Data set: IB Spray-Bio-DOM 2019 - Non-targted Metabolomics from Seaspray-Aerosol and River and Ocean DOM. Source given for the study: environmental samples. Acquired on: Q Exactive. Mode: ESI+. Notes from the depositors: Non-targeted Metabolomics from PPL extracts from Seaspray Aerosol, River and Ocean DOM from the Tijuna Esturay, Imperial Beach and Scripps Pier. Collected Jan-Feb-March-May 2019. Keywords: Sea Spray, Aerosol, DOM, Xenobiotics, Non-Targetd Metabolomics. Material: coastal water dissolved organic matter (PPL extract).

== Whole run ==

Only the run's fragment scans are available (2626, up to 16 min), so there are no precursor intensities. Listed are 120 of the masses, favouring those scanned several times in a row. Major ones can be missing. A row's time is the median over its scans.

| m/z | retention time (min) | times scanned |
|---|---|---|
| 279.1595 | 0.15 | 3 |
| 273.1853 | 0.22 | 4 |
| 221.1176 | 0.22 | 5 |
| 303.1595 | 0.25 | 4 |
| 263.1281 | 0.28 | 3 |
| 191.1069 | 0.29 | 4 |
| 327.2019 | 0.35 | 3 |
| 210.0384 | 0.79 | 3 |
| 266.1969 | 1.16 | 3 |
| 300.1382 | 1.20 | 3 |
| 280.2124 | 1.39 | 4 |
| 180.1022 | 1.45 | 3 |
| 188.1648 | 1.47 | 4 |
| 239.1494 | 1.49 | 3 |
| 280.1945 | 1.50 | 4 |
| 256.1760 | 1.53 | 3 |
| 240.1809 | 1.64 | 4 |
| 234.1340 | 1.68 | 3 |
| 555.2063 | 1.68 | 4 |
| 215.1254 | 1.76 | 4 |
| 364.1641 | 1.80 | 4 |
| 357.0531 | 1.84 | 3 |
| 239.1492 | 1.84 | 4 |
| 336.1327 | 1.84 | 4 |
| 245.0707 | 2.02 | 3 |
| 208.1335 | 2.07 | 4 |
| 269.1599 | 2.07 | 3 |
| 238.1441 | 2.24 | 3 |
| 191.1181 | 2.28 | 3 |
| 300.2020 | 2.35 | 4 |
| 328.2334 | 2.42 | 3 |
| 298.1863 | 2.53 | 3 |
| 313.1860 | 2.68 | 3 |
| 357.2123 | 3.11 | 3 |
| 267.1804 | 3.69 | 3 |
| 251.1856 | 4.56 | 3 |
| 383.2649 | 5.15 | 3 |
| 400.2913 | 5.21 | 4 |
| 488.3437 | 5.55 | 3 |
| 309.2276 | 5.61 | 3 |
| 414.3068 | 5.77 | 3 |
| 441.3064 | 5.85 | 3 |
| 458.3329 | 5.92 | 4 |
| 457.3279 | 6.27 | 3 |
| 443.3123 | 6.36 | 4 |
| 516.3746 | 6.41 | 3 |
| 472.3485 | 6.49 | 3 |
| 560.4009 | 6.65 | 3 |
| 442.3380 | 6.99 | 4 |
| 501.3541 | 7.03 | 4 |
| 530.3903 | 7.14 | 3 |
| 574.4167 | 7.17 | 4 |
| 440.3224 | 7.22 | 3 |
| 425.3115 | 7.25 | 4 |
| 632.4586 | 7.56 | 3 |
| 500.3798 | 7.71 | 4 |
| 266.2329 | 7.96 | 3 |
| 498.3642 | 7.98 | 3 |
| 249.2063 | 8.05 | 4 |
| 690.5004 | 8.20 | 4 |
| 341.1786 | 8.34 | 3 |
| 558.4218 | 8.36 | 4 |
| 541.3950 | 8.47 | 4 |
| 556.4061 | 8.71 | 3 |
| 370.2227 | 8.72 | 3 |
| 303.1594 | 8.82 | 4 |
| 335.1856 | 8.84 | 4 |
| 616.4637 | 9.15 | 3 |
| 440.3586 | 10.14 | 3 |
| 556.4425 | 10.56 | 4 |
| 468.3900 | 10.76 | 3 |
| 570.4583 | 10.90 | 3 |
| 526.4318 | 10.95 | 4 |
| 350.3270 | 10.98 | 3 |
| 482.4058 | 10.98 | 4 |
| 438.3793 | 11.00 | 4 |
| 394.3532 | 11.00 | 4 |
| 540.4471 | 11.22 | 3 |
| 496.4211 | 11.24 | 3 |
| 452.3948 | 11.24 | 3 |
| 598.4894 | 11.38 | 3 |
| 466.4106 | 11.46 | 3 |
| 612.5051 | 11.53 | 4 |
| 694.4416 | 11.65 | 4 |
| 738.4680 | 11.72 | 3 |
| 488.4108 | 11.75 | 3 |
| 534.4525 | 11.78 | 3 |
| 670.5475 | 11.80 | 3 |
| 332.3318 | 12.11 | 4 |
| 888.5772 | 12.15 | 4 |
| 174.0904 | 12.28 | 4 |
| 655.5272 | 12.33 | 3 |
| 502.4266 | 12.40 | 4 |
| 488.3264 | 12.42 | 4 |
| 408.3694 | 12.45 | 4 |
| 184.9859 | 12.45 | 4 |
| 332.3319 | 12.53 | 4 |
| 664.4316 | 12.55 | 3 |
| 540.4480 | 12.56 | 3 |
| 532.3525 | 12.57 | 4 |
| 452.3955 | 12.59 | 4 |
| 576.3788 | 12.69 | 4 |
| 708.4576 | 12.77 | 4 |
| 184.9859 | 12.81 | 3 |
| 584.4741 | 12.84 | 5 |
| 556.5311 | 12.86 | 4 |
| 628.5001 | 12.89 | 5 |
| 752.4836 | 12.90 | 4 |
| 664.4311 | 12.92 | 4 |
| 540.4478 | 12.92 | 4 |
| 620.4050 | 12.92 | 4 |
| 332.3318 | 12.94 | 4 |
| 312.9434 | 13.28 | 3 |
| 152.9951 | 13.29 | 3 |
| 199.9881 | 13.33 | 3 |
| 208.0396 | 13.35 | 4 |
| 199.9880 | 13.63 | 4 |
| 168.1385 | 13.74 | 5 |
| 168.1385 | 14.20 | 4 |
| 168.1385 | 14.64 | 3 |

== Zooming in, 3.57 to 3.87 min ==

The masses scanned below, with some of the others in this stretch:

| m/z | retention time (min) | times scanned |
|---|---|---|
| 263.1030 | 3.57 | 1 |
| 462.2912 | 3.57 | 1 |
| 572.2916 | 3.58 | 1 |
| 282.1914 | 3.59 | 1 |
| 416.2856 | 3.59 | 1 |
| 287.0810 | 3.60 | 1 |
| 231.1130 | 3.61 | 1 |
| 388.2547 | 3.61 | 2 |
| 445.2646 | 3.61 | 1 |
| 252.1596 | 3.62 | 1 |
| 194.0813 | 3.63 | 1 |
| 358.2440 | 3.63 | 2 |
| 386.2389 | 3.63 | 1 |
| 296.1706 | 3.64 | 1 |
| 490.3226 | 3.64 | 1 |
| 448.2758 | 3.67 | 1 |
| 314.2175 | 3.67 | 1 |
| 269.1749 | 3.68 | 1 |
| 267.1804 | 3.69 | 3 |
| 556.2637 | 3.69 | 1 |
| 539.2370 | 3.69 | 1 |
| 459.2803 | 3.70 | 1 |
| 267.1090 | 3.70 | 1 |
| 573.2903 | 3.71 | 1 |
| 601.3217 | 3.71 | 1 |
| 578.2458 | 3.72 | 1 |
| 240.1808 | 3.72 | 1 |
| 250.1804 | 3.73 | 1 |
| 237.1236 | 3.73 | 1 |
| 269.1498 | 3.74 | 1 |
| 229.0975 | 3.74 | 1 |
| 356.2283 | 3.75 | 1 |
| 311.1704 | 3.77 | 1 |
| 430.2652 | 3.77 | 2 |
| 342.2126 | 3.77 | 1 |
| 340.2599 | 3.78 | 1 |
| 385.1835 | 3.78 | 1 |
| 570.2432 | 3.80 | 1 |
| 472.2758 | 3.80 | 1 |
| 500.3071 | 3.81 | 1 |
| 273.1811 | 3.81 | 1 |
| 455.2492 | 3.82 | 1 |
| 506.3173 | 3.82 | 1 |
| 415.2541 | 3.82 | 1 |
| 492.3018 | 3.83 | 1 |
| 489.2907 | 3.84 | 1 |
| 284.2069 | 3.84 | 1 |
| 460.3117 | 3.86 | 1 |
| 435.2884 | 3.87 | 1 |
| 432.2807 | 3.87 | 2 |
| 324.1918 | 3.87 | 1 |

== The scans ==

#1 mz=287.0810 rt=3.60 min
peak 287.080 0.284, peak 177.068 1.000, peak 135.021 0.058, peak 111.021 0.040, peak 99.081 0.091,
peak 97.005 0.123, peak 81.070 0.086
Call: [M+H]+ of C9H20O6P2, probably CCC1(COP(C)(=O)OC)COP(C)(=O)OC1. Class: Organooxygen compounds.
Fragment ions:
287.080 precursor
177.068 C7H14O3P+
135.021 C4H8O3P+
111.021 C2H8O3P+
99.081 C6H11O+
97.005 CH6O3P+
81.070 C6H9+
Chance of each structure for C9H20O6P2 [M+H]+:
CCC1(COP(C)(=O)OC)COP(C)(=O)OC1 0.77
not listed 0.23

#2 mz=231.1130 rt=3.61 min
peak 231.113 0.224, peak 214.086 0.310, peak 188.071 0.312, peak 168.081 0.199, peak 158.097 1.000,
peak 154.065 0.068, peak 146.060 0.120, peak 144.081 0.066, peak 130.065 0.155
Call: Putatively Tetrahydroharman-3-carboxylic acid (C13H14N2O2, [M+H]+): CC1NC(C(=O)O)Cc2c1[nH]c1ccccc21.
Fragment ions:
231.113 precursor
214.086 C13H12NO2+ (loss of NH3)
188.071 C11H10NO2+ (loss of C2H5N)
168.081 C12H10N+ (loss of CH5NO2)
158.097 C11H12N+ (loss of C2H3NO2)
154.065 C11H8N+ (loss of C2H7NO2)
146.060 C9H8NO+ (loss of C4H7NO)
144.081 C10H10N+ (loss of C3H5NO2)
130.065 C9H8N+ indolylmethyl (quinolinium)

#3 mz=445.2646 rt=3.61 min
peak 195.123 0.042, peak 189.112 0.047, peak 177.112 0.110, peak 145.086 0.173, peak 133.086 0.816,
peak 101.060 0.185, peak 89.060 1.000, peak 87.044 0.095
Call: C19H41O11+; most likely C19H40O11 as [M+H]+. No structure assigned. Class: Glycerolipids.
Fragment ions:
195.123 C8H19O5+
189.112 C9H17O4+
177.112 C8H17O4+
145.086 C7H13O3+
133.086 C6H13O3+
101.060 C5H9O2+
89.060 C4H9O2+
87.044 C4H7O2+

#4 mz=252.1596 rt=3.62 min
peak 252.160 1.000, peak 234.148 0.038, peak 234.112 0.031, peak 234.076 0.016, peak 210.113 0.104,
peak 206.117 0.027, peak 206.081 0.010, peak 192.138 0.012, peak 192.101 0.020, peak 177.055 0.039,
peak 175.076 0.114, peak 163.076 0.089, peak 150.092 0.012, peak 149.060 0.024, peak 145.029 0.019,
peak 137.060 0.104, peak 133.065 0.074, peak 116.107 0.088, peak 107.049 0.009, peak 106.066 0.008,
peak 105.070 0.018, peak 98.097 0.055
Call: C14H22NO3+; most likely C14H21NO3 as [M+H]+. No structure assigned. Class: Organooxygen compounds.
Fragment ions:
252.160 precursor
210.113 C11H16NO3+ (loss of C3H6)
192.138 C12H18NO+ (loss of C2H4O2)
192.101 C11H14NO2+ (loss of C3H8O)
175.076 C11H11O2+
163.076 C10H11O2+ (loss of C4H11NO)
150.092 C9H12NO+
149.060 C9H9O2+
137.060 C8H9O2+
133.065 C9H9O+
116.107 C6H14NO+
107.049 C7H7O+
106.066 C7H8N+
105.070 C8H9+
98.097 C6H12N+
Chance of each structure for C14H21NO3 [M+H]+:
1-[4-[2-hydroxy-3-(propan-2-ylamino)propoxy]phenyl]ethanone, CC(=O)c1ccc(OCC(O)CNC(C)C)cc1 0.50
1-[3-[2-hydroxy-3-(propan-2-ylamino)propoxy]phenyl]ethanone, CC(=O)c1cccc(OCC(O)CNC(C)C)c1 0.05
not listed 0.45

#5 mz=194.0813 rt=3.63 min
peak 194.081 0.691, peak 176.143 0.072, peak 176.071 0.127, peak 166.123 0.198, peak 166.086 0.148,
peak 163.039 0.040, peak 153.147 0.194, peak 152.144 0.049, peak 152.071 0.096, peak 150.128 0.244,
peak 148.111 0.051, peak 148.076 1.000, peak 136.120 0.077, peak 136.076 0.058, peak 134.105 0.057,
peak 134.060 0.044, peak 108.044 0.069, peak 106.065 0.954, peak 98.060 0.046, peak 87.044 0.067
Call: [M+H]+ of C10H11NO3, probably actarit, CC(=O)Nc1ccc(CC(=O)O)cc1. Class: Benzene and substituted derivatives.
Fragment ions:
194.081 precursor
176.071 C10H10NO2+ (loss of H2O)
166.086 C9H12NO2+ (loss of CO)
163.039 C9H7O3+ (loss of CH5N)
152.071 C8H10NO2+ (loss of C2H2O)
148.076 C9H10NO+ (loss of CH2O2)
136.076 C8H10NO+ (loss of C2H2O2)
134.060 C8H8NO+ (loss of C2H4O2)
108.044 C6H6NO+ (loss of C4H6O2)
106.065 C7H8N+ (loss of C3H4O3)
98.060 C5H8NO+ (loss of C5H4O2)
87.044 C4H7O2+
Chance of each structure for C10H11NO3 [M+H]+:
actarit, CC(=O)Nc1ccc(CC(=O)O)cc1 0.80
not listed 0.20

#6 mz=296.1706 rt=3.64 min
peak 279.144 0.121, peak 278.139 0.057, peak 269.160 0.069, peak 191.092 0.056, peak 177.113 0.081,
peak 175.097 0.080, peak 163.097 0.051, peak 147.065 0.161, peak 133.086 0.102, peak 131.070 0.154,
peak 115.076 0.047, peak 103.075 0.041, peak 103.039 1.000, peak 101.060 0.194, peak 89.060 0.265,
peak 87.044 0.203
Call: Tentatively 1,4,7,10,13,16-hexaoxacyclooctadecan-2-one, O=C1COCCOCCOCCOCCOCCO1 (C12H22O7, [M+NH4]+).
Fragment ions:
279.144 C12H23O7+ (loss of NH3)
269.160 C11H25O7+ (loss of HCN)
191.092 C8H15O5+
177.113 C8H17O4+
175.097 C8H15O4+
163.097 C7H15O4+
147.065 C6H11O4+
133.086 C6H13O3+
131.070 C6H11O3+
115.076 C6H11O2+
103.075 C5H11O2+
103.039 C4H7O3+
101.060 C5H9O2+
89.060 C4H9O2+
87.044 C4H7O2+
Chance of each structure for C12H22O7 [M+NH4]+:
1,4,7,10,13,16-hexaoxacyclooctadecan-2-one, O=C1COCCOCCOCCOCCOCCO1 0.65
not listed 0.35

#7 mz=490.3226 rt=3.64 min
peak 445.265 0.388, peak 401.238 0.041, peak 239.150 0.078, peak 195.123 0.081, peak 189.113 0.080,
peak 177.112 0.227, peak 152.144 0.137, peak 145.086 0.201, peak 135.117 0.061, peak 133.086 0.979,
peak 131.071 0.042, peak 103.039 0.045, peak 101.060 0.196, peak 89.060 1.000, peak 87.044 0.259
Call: Ion formula C21H48NO11+; adduct and structure open.
Fragment ions:
445.265 C19H41O11+ (loss of C2H7N)
401.238 C17H37O10+ (loss of C4H11NO)
239.150 C10H23O6+
195.123 C8H19O5+
189.113 C9H17O4+
177.112 C8H17O4+
152.144 C10H18N+
145.086 C7H13O3+
135.117 C10H15+
133.086 C6H13O3+
131.071 C6H11O3+
103.039 C4H7O3+
101.060 C5H9O2+
89.060 C4H9O2+
87.044 C4H7O2+

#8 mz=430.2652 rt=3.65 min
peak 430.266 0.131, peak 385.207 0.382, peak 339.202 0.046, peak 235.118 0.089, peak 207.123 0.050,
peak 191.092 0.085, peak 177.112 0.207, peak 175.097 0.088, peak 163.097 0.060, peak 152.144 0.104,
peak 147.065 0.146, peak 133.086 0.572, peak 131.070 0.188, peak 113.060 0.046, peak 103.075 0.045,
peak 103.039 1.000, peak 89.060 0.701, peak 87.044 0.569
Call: Tentatively CCOC(=O)COCCOCCOCCOCCOCCOCCOCCO (C18H36O10, [M+NH4]+). Class: Carboxylic acids and derivatives.
Fragment ions:
430.266 precursor
385.207 C16H33O10+ (loss of C2H7N)
339.202 C15H31O8+ (loss of C3H9NO2)
235.118 C10H19O6+
207.123 C9H19O5+
191.092 C8H15O5+
177.112 C8H17O4+
175.097 C8H15O4+
163.097 C7H15O4+
152.144 C10H18N+
147.065 C6H11O4+
133.086 C6H13O3+
131.070 C6H11O3+
113.060 C6H9O2+
103.075 C5H11O2+
103.039 C4H7O3+
89.060 C4H9O2+
87.044 C4H7O2+
Chance of each structure for C18H36O10 [M+NH4]+:
CCOC(=O)COCCOCCOCCOCCOCCOCCOCCO 0.59
COC(=O)CCOCCOCCOCCOCCOCCOCCOCCO 0.05
not listed 0.36

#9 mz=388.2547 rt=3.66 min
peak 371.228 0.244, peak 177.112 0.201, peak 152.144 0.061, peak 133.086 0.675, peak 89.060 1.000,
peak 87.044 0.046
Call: Tentatively Octaethylene glycol, OCCOCCOCCOCCOCCOCCOCCOCCO (C16H34O9, [M+NH4]+). Class: Organooxygen compounds.
Fragment ions:
371.228 C16H35O9+ (loss of NH3)
177.112 C8H17O4+
152.144 C10H18N+
133.086 C6H13O3+
89.060 C4H9O2+
87.044 C4H7O2+
Chance of each structure for C16H34O9 [M+NH4]+:
Octaethylene glycol, OCCOCCOCCOCCOCCOCCOCCOCCO 0.59
not listed 0.41

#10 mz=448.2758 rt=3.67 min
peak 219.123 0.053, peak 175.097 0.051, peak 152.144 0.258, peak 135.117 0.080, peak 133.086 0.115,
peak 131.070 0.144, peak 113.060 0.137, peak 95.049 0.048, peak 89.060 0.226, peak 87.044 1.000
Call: Best ion formula, uncertain: C18H42NO11+.
Fragment ions:
219.123 C10H19O5+
175.097 C8H15O4+
152.144 C10H18N+
135.117 C10H15+
133.086 C6H13O3+
131.070 C6H11O3+
113.060 C6H9O2+
95.049 C6H7O+
89.060 C4H9O2+
87.044 C4H7O2+

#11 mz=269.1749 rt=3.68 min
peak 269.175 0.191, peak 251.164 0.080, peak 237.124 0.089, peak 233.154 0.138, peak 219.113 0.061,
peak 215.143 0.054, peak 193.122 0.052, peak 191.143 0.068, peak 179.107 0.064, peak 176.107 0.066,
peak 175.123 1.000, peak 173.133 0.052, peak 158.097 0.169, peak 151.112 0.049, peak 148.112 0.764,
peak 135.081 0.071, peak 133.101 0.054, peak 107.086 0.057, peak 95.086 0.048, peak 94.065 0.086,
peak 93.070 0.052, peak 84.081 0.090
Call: Best ion formula, uncertain: C15H25O4+. This spectrum alone may not be enough to confirm it. Some main peaks are unassigned, so the spectrum may be mixed.

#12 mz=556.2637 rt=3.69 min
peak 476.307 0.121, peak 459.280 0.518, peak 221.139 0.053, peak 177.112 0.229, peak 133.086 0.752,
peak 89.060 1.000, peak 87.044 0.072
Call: Tentatively O=S(=O)(O)OCCOCCOCCOCCOCCOCCOCCOCCOCCOCCO (C20H42O14S, [M+NH4]+).
Fragment ions:
459.280 C20H43O11+ (loss of H3NO3S)
221.139 C10H21O5+
177.112 C8H17O4+
133.086 C6H13O3+
89.060 C4H9O2+
87.044 C4H7O2+
Chance of each structure for C20H42O14S [M+NH4]+:
O=S(=O)(O)OCCOCCOCCOCCOCCOCCOCCOCCOCCOCCO 0.65
not listed 0.35

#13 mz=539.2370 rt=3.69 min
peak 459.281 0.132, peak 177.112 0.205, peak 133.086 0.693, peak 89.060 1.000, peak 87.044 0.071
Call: Appears at about the same time as scan 12, and together they fit one molecule, C20H42O14S, as [M+NH4]+ there and [M+H]+ here. Tentatively O=S(=O)(O)OCCOCCOCCOCCOCCOCCOCCOCCOCCOCCO (C20H42O14S, [M+H]+). Class: Organic sulfuric acids and derivatives.
Fragment ions:
459.281 C20H43O11+ (loss of SO3)
177.112 C8H17O4+
133.086 C6H13O3+
89.060 C4H9O2+
87.044 C4H7O2+
Chance of each structure for C20H42O14S [M+H]+:
O=S(=O)(O)OCCOCCOCCOCCOCCOCCOCCOCCOCCOCCO 0.63
not listed 0.37

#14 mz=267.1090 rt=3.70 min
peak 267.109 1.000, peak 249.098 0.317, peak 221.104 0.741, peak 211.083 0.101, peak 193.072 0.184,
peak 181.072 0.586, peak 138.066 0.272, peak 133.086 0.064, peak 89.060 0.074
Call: [M+H]+ of 1-(3-carboxypropyl)-3,7-dimethylxanthine (C11H14N4O4); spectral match. Cn1cnc2c1c(=O)n(CCCC(=O)O)c(=O)n2C.
Fragment ions:
267.109 precursor
249.098 C11H13N4O3+ (loss of H2O)
221.104 C10H13N4O2+ (loss of CH2O2)
211.083 C8H11N4O3+ (loss of C3H4O)
193.072 C8H9N4O2+ (loss of C3H6O2)
181.072 C7H9N4O2+ (loss of C4H6O2)
138.066 C6H8N3O+

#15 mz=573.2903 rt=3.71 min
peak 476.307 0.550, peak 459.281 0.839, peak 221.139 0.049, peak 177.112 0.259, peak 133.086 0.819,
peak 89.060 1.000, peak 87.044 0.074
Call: Best ion formula, uncertain: C20H49N2O14S+. Another ion of the same compound would help confirm this.
Fragment ions:
221.139 C10H21O5+
177.112 C8H17O4+
133.086 C6H13O3+
89.060 C4H9O2+
87.044 C4H7O2+

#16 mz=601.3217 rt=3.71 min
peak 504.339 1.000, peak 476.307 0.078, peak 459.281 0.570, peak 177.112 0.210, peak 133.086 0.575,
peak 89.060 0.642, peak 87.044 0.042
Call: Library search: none. No confident formula. Fragments with one fitting formula: 133.086 C6H13O3+, 89.060 C4H9O2+. Often a marker: 133.086 (polyethylene glycol unit), 89.060 (polyethylene glycol unit); isomers are possible.

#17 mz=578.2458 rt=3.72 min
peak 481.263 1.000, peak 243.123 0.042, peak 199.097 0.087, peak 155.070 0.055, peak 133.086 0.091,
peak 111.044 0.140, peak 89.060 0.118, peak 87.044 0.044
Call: Best ion formula, uncertain: C20H45NNaO14S+. Another ion of the same compound would help confirm this.
Fragment ions:
481.263 C20H42NaO11+ (loss of H3NO3S)
243.123 C12H19O5+
199.097 C10H15O4+
155.070 C8H11O3+
133.086 C6H13O3+
111.044 C6H7O2+
89.060 C4H9O2+
87.044 C4H7O2+

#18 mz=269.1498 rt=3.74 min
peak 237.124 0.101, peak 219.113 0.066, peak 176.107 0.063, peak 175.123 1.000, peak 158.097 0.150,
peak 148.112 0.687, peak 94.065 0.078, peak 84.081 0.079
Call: C13H21N2O4+; most likely C13H20N2O4 as [M+H]+. No structure assigned. Class: Carboxylic acids and derivatives.
Fragment ions:
237.124 C12H17N2O3+ (loss of CH4O)
219.113 C12H15N2O2+
176.107 C11H14NO+ (loss of C2H7NO3)
175.123 C11H15N2+ (loss of C2H6O4)
158.097 C11H12N+
148.112 C10H14N+
94.065 C6H8N+
84.081 C5H10N+
Chance of each structure for C13H20N2O4 [M+H]+:
COCc1ccc(C=O)n1CCCCC(N)C(=O)O (in silico) 0.15
COC(=O)C(N)CCCCn1c(C=O)ccc1CO (in silico) 0.05
not listed 0.80

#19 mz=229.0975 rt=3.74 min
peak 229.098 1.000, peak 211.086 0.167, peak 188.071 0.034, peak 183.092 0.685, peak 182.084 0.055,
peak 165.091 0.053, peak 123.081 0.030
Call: C13H13N2O2+; most likely C13H12N2O2 as [M+H]+. No structure assigned.
Fragment ions:
229.098 precursor
211.086 C13H11N2O+ (loss of H2O)
188.071 C11H10NO2+ (loss of C2H3N)
183.092 C12H11N2+ (loss of CH2O2)

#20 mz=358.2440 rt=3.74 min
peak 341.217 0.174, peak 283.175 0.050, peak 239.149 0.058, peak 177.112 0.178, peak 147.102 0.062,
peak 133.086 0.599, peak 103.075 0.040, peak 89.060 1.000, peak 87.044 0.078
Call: C15H36NO8+; most likely C15H32O8 as [M+NH4]+. No structure assigned. Class: Organooxygen compounds.
Fragment ions:
341.217 C15H33O8+ (loss of NH3)
283.175 C12H27O7+ (loss of C3H9NO)
239.149 C10H23O6+
177.112 C8H17O4+
147.102 C7H15O3+
133.086 C6H13O3+
103.075 C5H11O2+
89.060 C4H9O2+
87.044 C4H7O2+

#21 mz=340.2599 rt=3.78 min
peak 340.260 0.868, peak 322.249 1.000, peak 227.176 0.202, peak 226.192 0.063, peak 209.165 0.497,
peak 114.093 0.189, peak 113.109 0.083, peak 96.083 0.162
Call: Tentatively O=C1CCCCCNC(=O)CCCCCNC(=O)CCCCCN1 (C18H33N3O3, [M+H]+). Class: Lactams. A better scan would help confirm this.
Fragment ions:
340.260 precursor
322.249 C18H32N3O2+ (loss of H2O)
227.176 C12H23N2O2+
226.192 C12H24N3O+
209.165 C12H21N2O+
Chance of each structure:
O=C1CCCCCNC(=O)CCCCCNC(=O)CCCCCN1 as [M+H]+ 0.63
6-[6-(6-aminohexanoylamino)hexanoylamino]hexanoic acid, NCCCCCC(=O)NCCCCCC(=O)NCCCCCC(=O)O as [M+H-H2O]+ 0.03
not listed 0.34

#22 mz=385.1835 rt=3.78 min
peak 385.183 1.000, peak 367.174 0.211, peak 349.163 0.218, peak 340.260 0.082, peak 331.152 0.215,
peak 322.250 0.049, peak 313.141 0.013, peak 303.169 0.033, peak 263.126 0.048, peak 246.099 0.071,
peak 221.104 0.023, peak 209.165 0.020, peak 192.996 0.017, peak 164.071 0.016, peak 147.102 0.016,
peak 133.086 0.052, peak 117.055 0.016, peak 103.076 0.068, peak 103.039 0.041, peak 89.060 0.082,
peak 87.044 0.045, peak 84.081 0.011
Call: Tentatively O=C(O)CCCNc1nc(NCCCC(=O)O)nc(NCCCC(=O)O)n1 (C15H24N6O6, [M+H]+).
Fragment ions:
385.183 precursor
367.174 C15H23N6O5+ (loss of H2O)
349.163 C15H21N6O4+ (loss of 2 H2O)
331.152 C15H19N6O3+ (loss of 3 H2O)
313.141 C15H17N6O2+
263.126 C11H15N6O2+
221.104 C10H13N4O2+
209.165 C12H21N2O+
164.071 C9H10NO2+
147.102 C7H15O3+
133.086 C6H13O3+
117.055 C5H9O3+
103.076 C5H11O2+
103.039 C4H7O3+
89.060 C4H9O2+
87.044 C4H7O2+
84.081 C5H10N+
Chance of each structure for C15H24N6O6 [M+H]+:
O=C(O)CCCNc1nc(NCCCC(=O)O)nc(NCCCC(=O)O)n1 0.50
not listed 0.50

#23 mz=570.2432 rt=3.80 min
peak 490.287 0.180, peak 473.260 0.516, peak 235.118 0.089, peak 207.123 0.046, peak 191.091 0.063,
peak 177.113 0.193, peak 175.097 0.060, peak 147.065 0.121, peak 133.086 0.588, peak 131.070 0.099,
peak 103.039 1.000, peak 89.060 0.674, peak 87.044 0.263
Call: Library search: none. Candidate ion formulas, none certain: C20H44NO15S+ 0.10. Losses from the precursor: SO3 to 490.287. Fragments with one fitting formula: 147.065 C6H11O4+, 133.086 C6H13O3+, 131.070 C6H11O3+, 103.039 C4H7O3+, 89.060 C4H9O2+, 87.044 C4H7O2+. Often a marker: 133.086 (polyethylene glycol unit), 89.060 (polyethylene glycol unit); isomers are possible.

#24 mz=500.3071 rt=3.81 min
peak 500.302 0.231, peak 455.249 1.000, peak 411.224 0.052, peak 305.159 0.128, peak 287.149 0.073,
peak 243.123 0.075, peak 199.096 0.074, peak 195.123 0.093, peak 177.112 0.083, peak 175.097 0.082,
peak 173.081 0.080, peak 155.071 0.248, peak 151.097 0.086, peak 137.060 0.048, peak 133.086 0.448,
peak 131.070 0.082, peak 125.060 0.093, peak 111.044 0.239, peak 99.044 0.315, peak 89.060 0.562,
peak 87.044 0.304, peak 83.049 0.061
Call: Best ion formula, uncertain: C22H46NO11+.
Fragment ions:
500.302 precursor
455.249 C20H39O11+ (loss of C2H7N)
411.224 C18H35O10+ (loss of C4H11NO)
243.123 C12H19O5+
199.096 C10H15O4+
195.123 C8H19O5+
177.112 C8H17O4+
175.097 C8H15O4+
173.081 C8H13O4+
155.071 C8H11O3+
151.097 C6H15O4+
137.060 C8H9O2+
133.086 C6H13O3+
131.070 C6H11O3+
125.060 C7H9O2+
111.044 C6H7O2+
99.044 C5H7O2+
89.060 C4H9O2+
87.044 C4H7O2+
83.049 C5H7O+
Chance of each structure for C22H42O11 [M+NH4]+:
CCOCCOCCOCCOC1COC2C(OCCOCCOCCOCCO)COC12 (in silico) 0.12
not listed 0.88

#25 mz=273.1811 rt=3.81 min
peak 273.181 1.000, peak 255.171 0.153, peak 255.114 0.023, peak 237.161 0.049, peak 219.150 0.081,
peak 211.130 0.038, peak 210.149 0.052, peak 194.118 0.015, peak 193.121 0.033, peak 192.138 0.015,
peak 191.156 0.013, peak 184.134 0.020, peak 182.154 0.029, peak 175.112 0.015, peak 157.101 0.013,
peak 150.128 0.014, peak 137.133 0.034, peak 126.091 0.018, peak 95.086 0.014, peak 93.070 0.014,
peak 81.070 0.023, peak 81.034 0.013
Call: C13H25N2O4+; most likely C13H24N2O4 as [M+H]+. No structure assigned.
Fragment ions:
273.181 precursor
255.171 C13H23N2O3+ (loss of H2O)
237.161 C13H21N2O2+ (loss of 2 H2O)
219.150 C13H19N2O+ (loss of 3 H2O)
210.149 C12H20NO2+ (loss of CH5NO2)
194.118 C11H16NO2+
192.138 C12H18NO+
184.134 C10H18NO2+ (loss of C3H7NO2)
182.154 C11H20NO+ (loss of C2H5NO3)
175.112 C12H15O+
157.101 C12H13+
150.128 C10H16N+
137.133 C10H17+
126.091 C7H12NO+
95.086 C7H11+
93.070 C7H9+
81.070 C6H9+
81.034 C5H5O+

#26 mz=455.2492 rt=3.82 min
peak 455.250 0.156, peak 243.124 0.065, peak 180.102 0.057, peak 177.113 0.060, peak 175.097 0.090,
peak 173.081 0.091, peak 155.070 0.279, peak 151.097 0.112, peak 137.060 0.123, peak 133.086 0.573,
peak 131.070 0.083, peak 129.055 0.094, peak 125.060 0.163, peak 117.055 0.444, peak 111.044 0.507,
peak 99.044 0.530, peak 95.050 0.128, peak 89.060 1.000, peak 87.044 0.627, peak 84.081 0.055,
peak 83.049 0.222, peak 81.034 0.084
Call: Ion formula C20H39O11+; adduct and structure open.
Fragment ions:
455.250 precursor
243.124 C12H19O5+
177.113 C8H17O4+
175.097 C8H15O4+
173.081 C8H13O4+
155.070 C8H11O3+
151.097 C6H15O4+
137.060 C8H9O2+
133.086 C6H13O3+
131.070 C6H11O3+
129.055 C6H9O3+
125.060 C7H9O2+
117.055 C5H9O3+
111.044 C6H7O2+
99.044 C5H7O2+
95.050 C6H7O+
89.060 C4H9O2+
87.044 C4H7O2+
83.049 C5H7O+
81.034 C5H5O+

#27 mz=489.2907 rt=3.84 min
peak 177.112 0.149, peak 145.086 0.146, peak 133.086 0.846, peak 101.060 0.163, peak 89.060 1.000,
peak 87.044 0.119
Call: Ion formula C21H45O12+; adduct and structure open.
Fragment ions:
177.112 C8H17O4+
145.086 C7H13O3+
133.086 C6H13O3+
101.060 C5H9O2+
89.060 C4H9O2+
87.044 C4H7O2+

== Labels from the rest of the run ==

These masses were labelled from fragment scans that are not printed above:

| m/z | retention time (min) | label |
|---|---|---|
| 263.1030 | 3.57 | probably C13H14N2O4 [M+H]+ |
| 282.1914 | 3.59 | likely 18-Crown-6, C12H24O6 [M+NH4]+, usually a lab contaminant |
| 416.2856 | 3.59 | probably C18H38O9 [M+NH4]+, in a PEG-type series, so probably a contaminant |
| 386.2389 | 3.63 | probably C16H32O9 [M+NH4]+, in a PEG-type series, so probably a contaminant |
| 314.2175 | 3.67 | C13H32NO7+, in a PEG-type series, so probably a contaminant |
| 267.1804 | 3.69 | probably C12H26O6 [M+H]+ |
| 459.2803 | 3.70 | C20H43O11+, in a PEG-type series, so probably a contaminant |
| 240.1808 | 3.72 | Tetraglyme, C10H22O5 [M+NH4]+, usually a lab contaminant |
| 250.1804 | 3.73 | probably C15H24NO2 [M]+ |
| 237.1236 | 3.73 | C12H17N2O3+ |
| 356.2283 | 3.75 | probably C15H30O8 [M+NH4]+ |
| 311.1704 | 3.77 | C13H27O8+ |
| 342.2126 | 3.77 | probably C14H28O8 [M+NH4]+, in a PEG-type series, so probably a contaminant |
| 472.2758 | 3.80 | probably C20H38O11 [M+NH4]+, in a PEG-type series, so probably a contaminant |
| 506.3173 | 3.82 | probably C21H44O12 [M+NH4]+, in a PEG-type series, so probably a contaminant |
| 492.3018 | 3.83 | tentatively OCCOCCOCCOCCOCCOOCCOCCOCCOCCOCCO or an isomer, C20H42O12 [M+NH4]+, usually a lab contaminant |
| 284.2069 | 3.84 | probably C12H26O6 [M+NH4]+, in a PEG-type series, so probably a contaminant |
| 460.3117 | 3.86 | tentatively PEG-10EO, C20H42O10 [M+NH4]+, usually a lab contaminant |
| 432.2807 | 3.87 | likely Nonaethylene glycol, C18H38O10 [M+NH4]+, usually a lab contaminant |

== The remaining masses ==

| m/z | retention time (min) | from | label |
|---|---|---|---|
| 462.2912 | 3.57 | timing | probably [M+NH4]+ of the molecule that gives 445.2646 (C19H40O11), in a PEG-type series, so probably a contaminant |
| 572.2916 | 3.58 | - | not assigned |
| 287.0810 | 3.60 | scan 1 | likely CCC1(COP(C)(=O)OC)COP(C)(=O)OC1, C9H20O6P2 [M+H]+, usually a lab contaminant |
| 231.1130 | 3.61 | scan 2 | putatively Tetrahydroharman-3-carboxylic acid, C13H14N2O2 [M+H]+ |
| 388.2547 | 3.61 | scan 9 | tentatively Octaethylene glycol, C16H34O9 [M+NH4]+, usually a lab contaminant |
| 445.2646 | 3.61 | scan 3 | probably C19H40O11 [M+H]+, in a PEG-type series, so probably a contaminant |
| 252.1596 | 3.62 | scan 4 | probably C14H21NO3 [M+H]+ |
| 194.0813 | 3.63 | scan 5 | likely actarit, C10H11NO3 [M+H]+ |
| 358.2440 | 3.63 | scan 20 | probably C15H32O8 [M+NH4]+, in a PEG-type series, so probably a contaminant |
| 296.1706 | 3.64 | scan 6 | tentatively 1,4,7,10,13,16-hexaoxacyclooctadecan-2-one, C12H22O7 [M+NH4]+, usually a lab contaminant |
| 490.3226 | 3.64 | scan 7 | C21H48NO11+ |
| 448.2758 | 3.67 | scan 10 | tentatively C18H42NO11+, in a PEG-type series, so probably a contaminant |
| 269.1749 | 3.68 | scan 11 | tentatively C15H25O4+ (the spectrum may be mixed) |
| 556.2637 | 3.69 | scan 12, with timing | probably [M+NH4]+ of the molecule that gives 539.2370 (tentatively O=S(=O)(O)OCCOCCOCCOCCOCCOCCOCCOCCOCCOCCO), usually a lab contaminant |
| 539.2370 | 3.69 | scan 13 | tentatively O=S(=O)(O)OCCOCCOCCOCCOCCOCCOCCOCCOCCOCCO, C20H42O14S [M+H]+, usually a lab contaminant |
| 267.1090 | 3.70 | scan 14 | putatively 1-(3-carboxypropyl)-3,7-dimethylxanthine, C11H14N4O4 [M+H]+ |
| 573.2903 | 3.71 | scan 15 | tentatively C20H49N2O14S+ |
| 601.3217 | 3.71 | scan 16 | not assigned |
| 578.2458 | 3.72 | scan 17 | tentatively C20H45NNaO14S+ |
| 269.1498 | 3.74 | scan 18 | probably C13H20N2O4 [M+H]+ |
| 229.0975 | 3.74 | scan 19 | probably C13H12N2O2 [M+H]+ |
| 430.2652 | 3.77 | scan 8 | tentatively CCOC(=O)COCCOCCOCCOCCOCCOCCOCCO, C18H36O10 [M+NH4]+, usually a lab contaminant |
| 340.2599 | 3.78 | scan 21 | tentatively O=C1CCCCCNC(=O)CCCCCNC(=O)CCCCCN1, C18H33N3O3 [M+H]+, usually a lab contaminant |
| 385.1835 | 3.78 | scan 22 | tentatively O=C(O)CCCNc1nc(NCCCC(=O)O)nc(NCCCC(=O)O)n1, C15H24N6O6 [M+H]+ |
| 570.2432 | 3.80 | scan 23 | not assigned |
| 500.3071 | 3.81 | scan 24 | tentatively C22H46NO11+ |
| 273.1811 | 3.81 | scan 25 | probably C13H24N2O4 [M+H]+ |
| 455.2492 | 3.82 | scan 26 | C20H39O11+ |
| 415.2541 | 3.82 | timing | probably [M+H]+ of the molecule that gives 432.2807 (likely Nonaethylene glycol), usually a lab contaminant |
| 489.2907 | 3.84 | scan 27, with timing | probably [M+H]+ of the molecule that gives 506.3173 (C21H44O12), in a PEG-type series, so probably a contaminant |
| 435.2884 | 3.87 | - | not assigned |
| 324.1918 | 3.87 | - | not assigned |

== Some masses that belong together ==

- At 3.61 min, 2 masses probably come from one molecule, C19H40O11, in a PEG-type series, so probably a contaminant: 445.2646 [M+H]+ and 462.2912 [M+NH4]+.
- At 3.69 min, 2 masses probably come from one molecule, tentatively O=S(=O)(O)OCCOCCOCCOCCOCCOCCOCCOCCOCCOCCO (C20H42O14S), usually a lab contaminant: 539.2370 [M+H]+ and 556.2637 [M+NH4]+.
- At 3.82 min, 2 masses probably come from one molecule, C21H44O12, in a PEG-type series, so probably a contaminant: 506.3173 [M+NH4]+ and 489.2907 [M+H]+.
- At 3.87 min, 2 masses probably come from one molecule, likely Nonaethylene glycol (C18H38O10), usually a lab contaminant: 432.2807 [M+NH4]+ and 415.2541 [M+H]+.